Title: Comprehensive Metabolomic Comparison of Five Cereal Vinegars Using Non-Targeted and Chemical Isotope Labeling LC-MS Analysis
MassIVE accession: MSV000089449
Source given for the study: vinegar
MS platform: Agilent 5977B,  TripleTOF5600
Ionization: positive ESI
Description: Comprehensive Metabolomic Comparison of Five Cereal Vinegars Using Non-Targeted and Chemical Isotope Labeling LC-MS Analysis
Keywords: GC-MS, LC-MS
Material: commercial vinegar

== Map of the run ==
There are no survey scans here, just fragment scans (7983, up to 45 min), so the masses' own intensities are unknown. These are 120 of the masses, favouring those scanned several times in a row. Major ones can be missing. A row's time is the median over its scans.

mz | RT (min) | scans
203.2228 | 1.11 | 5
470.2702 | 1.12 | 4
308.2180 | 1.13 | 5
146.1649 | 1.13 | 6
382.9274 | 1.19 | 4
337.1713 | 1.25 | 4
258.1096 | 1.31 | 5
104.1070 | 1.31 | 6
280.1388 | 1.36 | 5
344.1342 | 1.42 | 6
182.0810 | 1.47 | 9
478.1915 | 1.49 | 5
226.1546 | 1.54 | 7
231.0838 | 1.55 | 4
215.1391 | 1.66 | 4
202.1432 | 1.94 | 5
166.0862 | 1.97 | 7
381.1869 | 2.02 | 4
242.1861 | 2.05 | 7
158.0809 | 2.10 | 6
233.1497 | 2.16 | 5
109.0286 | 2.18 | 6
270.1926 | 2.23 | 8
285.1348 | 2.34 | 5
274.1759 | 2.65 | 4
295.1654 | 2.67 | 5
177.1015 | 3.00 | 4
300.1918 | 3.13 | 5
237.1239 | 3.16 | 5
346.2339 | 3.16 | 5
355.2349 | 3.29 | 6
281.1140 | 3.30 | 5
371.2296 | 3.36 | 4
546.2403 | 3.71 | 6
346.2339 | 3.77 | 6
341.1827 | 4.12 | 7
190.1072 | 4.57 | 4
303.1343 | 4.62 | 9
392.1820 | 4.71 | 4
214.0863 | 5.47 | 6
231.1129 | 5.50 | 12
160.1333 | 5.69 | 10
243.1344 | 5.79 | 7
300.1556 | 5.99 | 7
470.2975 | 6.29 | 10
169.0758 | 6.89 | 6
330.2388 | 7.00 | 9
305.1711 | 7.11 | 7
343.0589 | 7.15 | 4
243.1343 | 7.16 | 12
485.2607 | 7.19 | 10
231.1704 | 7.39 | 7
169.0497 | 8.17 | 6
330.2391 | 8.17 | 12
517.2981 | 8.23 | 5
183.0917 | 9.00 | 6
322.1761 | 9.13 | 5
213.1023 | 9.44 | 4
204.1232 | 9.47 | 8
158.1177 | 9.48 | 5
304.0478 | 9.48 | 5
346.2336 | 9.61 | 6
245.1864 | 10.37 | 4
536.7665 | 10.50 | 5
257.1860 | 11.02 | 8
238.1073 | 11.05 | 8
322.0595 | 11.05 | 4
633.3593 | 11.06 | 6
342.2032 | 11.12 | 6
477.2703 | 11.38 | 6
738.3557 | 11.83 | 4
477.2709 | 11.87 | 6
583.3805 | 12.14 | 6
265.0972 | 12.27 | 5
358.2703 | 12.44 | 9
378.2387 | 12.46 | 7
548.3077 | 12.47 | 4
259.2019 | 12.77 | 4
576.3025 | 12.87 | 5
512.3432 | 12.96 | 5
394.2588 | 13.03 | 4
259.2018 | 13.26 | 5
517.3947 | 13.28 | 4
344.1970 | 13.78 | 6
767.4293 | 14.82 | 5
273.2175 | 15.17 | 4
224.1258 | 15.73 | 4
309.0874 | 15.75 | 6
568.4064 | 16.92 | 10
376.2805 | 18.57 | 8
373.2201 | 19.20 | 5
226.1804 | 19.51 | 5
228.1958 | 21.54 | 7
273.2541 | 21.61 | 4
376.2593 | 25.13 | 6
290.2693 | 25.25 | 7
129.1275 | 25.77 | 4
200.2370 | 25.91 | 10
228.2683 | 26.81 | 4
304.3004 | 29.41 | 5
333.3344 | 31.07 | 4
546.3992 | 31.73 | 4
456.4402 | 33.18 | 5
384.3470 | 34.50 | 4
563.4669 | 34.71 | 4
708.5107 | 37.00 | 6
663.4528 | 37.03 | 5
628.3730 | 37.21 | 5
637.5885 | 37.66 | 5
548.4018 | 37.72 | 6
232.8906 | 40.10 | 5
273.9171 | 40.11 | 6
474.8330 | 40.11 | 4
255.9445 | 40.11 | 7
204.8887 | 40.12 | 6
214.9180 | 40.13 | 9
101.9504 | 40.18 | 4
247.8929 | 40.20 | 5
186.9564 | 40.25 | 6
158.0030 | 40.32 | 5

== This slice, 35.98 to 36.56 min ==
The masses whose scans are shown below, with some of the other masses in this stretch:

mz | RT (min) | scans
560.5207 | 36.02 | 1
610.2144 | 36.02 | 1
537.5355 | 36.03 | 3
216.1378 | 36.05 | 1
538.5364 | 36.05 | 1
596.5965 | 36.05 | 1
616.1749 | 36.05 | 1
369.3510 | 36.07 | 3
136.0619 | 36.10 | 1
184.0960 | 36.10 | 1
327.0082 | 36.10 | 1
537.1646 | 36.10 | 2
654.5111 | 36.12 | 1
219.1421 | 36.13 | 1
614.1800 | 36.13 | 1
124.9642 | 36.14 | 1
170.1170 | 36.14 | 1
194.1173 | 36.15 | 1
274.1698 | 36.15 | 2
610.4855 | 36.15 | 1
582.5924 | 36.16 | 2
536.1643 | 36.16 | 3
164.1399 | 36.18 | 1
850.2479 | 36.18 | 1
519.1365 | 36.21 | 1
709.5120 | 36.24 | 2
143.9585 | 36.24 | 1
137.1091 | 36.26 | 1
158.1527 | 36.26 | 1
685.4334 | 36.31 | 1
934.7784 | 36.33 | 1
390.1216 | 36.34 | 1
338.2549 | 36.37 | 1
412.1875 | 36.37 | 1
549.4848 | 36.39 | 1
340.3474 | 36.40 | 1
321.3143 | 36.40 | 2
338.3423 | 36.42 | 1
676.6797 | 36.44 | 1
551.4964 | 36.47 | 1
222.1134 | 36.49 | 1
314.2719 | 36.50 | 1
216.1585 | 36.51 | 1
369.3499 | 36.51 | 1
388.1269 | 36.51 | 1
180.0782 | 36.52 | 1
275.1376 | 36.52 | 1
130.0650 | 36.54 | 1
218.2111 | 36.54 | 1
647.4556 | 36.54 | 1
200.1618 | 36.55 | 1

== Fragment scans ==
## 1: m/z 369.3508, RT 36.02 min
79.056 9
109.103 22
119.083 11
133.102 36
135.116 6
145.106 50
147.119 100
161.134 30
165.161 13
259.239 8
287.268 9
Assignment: Ion formula probably C27H45+. This scan alone may not settle the call.

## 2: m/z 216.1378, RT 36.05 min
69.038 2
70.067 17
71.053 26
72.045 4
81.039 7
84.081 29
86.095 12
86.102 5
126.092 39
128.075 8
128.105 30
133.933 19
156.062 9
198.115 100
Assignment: Low-mass fragments fit 84.081 C5H10N+. Commonly read as 84.081 (lysine or pipecolate immonium), though other structures fit.

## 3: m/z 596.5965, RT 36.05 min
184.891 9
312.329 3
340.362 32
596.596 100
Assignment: The ion is C38H78NO3+.

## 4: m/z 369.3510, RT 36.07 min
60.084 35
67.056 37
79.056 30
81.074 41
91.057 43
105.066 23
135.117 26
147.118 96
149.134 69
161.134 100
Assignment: Ion formula probably C27H45+. This scan alone may not settle the call.
Peak assignments: 135.117 C10H15+; 147.118 C11H15+; 149.134 C11H17+; 161.134 C12H17+

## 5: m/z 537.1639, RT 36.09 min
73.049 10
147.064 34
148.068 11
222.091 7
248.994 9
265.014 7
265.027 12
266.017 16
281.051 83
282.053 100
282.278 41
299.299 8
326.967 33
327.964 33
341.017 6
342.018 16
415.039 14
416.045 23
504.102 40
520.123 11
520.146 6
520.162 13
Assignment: Reads as siloxane background ion. This scan alone may not settle the call.

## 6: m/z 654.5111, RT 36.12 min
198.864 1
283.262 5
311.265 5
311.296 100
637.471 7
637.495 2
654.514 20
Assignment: Ion formula probably C34H72NO10+. This scan alone may not settle the call.
Peak assignments: 283.262 C18H35O2+; 311.296 C20H39O2+; 654.514 C34H72NO10+ precursor
Ranked candidates for C34H68O10 [M+NH4]+: CCCCCCCCCCCCCCCCCC(=O)OCCOCCOCCOCCOCCOCCOCCOCCO: 23%; something else: 77%

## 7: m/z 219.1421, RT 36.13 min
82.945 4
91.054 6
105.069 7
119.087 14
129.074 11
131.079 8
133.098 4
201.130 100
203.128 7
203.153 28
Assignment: Ion formula probably C10H20NO4+. The selected precursor is its M+1 isotope peak.

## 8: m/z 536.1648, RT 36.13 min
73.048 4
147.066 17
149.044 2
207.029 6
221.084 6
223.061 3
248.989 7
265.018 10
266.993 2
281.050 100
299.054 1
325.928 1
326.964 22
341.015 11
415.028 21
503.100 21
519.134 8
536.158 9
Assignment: Reads as siloxane background ion.

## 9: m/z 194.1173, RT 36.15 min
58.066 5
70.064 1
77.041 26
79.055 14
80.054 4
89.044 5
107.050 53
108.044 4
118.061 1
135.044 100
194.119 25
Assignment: The ion is C11H16NO2+.
Peak assignments: 58.066 C3H8N+; 79.055 C6H7+; 107.050 C7H7O+ (C4H9NO lost); 135.044 C8H7O2+ (C3H9N lost); 194.119 C11H16NO2+ precursor

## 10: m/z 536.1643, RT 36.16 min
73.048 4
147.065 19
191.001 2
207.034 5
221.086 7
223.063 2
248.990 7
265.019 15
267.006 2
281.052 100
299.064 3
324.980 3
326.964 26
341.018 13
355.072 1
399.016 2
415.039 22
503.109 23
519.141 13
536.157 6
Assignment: Reads as siloxane background ion.

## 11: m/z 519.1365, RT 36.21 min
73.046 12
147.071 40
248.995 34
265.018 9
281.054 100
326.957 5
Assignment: Reads as siloxane background ion.

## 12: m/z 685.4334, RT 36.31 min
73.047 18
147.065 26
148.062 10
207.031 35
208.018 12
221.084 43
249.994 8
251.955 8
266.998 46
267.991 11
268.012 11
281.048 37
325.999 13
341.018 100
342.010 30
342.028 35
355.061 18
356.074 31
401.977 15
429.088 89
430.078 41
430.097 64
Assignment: Ion formula probably C42H63NaO4P+. Another ion of the same compound would help confirm this.

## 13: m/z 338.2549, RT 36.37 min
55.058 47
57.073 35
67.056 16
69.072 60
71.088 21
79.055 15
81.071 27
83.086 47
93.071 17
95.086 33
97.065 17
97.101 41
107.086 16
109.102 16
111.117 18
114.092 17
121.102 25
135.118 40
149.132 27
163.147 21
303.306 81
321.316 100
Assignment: Low-mass fragments fit 135.118 C10H15+, 121.102 C9H13+, 111.117 C8H15+, 109.102 C8H13+, 107.086 C8H11+, 97.101 C7H13+, 95.086 C7H11+, 93.071 C7H9+, 83.086 C6H11+, 81.071 C6H9+, 79.055 C6H7+.

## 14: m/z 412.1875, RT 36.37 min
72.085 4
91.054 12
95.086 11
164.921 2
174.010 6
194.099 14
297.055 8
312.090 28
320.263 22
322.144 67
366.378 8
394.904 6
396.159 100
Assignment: Low-mass fragments fit 95.086 C7H11+, 91.054 C7H7+.

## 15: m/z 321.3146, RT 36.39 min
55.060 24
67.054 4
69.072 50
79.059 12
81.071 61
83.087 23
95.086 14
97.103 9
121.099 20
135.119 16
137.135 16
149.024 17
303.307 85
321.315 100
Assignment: The ion is C22H41O+. Another ion of the same compound would help confirm this.

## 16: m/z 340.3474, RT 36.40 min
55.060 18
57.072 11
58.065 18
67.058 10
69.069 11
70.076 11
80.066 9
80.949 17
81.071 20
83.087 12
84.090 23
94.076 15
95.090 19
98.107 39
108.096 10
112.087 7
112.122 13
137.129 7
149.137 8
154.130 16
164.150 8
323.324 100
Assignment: Ion formula probably C22H44NO+. The selected precursor is its M+2 isotope peak.

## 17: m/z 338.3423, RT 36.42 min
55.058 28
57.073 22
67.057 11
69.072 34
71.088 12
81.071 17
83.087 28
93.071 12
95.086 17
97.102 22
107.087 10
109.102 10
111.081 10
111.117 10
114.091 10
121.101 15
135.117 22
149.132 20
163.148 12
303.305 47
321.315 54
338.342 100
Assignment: Likely formula C22H43NO ([M+H]+, ion C22H44NO+). Class: Fatty Acyls.
Peak assignments: 81.071 C6H9+; 93.071 C7H9+; 95.086 C7H11+; 97.102 C7H13+; 107.087 C8H11+; 109.102 C8H13+; 111.081 C7H11O+; 111.117 C8H15+; 114.091 C6H12NO+; 121.101 C9H13+; 135.117 C10H15+; 149.132 C11H17+; 163.148 C12H19+; 303.305 C22H39+ (H2O + NH3 lost); 321.315 C22H41O+ (NH3 lost); 338.342 C22H44NO+ precursor

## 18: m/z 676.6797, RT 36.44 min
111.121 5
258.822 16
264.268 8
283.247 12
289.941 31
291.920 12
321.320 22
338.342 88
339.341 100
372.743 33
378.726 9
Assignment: Ion formula probably C44H87N2O2+. The selected precursor is its M+1 isotope peak.

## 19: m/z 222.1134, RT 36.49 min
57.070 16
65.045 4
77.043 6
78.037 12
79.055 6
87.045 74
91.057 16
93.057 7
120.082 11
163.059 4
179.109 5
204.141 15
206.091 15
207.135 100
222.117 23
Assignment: Low-mass fragments fit 120.082 C8H10N+, 87.045 C4H7O2+, 79.055 C6H7+, 57.070 C4H9+.

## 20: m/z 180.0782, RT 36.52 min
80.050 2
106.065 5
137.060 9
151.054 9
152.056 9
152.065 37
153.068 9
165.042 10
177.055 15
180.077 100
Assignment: Low-mass fragments fit 106.065 C7H8N+, 80.050 C5H6N+.

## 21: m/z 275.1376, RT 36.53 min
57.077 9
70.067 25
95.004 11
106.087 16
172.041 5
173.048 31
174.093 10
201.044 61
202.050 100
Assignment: Ranked ion formulas (unconfirmed): C15H19N2O3+, score 0.52. If right, neutral C15H18N2O3, [M+H]+. Assuming C15H19N2O3+: assigned ions: 202.050 C11H8NO3+, 174.093 C11H12NO+, 172.041 C10H6NO2+, 106.087 C4H12NO2+.

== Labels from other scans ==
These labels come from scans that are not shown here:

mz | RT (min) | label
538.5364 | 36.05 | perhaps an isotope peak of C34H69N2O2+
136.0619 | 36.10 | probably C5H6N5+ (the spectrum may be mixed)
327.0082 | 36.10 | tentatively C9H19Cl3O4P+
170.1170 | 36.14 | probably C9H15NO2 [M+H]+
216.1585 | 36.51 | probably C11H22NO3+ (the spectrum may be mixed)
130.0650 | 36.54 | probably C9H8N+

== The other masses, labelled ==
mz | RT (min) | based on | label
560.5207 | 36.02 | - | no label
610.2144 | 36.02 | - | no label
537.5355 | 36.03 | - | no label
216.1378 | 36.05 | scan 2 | no label
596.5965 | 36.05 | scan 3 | probably C38H78NO3+
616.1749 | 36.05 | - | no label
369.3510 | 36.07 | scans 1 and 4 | tentatively C27H45+
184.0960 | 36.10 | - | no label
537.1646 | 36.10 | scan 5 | probably a siloxane background ion
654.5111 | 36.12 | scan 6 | tentatively C34H72NO10+
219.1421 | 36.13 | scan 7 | perhaps an isotope peak of C10H20NO4+
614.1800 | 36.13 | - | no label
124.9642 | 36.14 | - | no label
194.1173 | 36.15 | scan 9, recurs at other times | C11H16NO2+ (perhaps background, or a peak's tail)
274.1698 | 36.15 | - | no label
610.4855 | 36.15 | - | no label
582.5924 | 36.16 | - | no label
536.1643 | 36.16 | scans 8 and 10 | probably a siloxane background ion
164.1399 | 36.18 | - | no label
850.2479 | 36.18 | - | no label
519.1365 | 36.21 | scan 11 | probably a siloxane background ion
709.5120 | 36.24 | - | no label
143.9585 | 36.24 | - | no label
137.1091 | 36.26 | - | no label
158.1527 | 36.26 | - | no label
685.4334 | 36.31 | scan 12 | tentatively C42H63NaO4P+
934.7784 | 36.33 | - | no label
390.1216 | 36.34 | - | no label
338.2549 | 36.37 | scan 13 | no label
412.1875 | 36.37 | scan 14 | no label
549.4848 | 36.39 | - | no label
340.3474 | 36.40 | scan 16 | perhaps an isotope peak of C22H44NO+
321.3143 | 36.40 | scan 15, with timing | probably [M+H-NH3]+ of the molecule that gives 338.3423 (C22H43NO)
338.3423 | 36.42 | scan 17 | probably C22H43NO [M+H]+
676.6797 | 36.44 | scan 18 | perhaps an isotope peak of C44H87N2O2+
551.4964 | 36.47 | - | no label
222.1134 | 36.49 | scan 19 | no label
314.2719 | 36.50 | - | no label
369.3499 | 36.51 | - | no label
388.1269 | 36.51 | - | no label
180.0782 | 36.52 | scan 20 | no label
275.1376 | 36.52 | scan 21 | no label
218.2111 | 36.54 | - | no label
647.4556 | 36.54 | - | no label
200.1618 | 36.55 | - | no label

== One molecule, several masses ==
- At 36.42 min, 2 masses probably come from one molecule, C22H43NO: 338.3423 [M+H]+ and 321.3143 [M+H-NH3]+.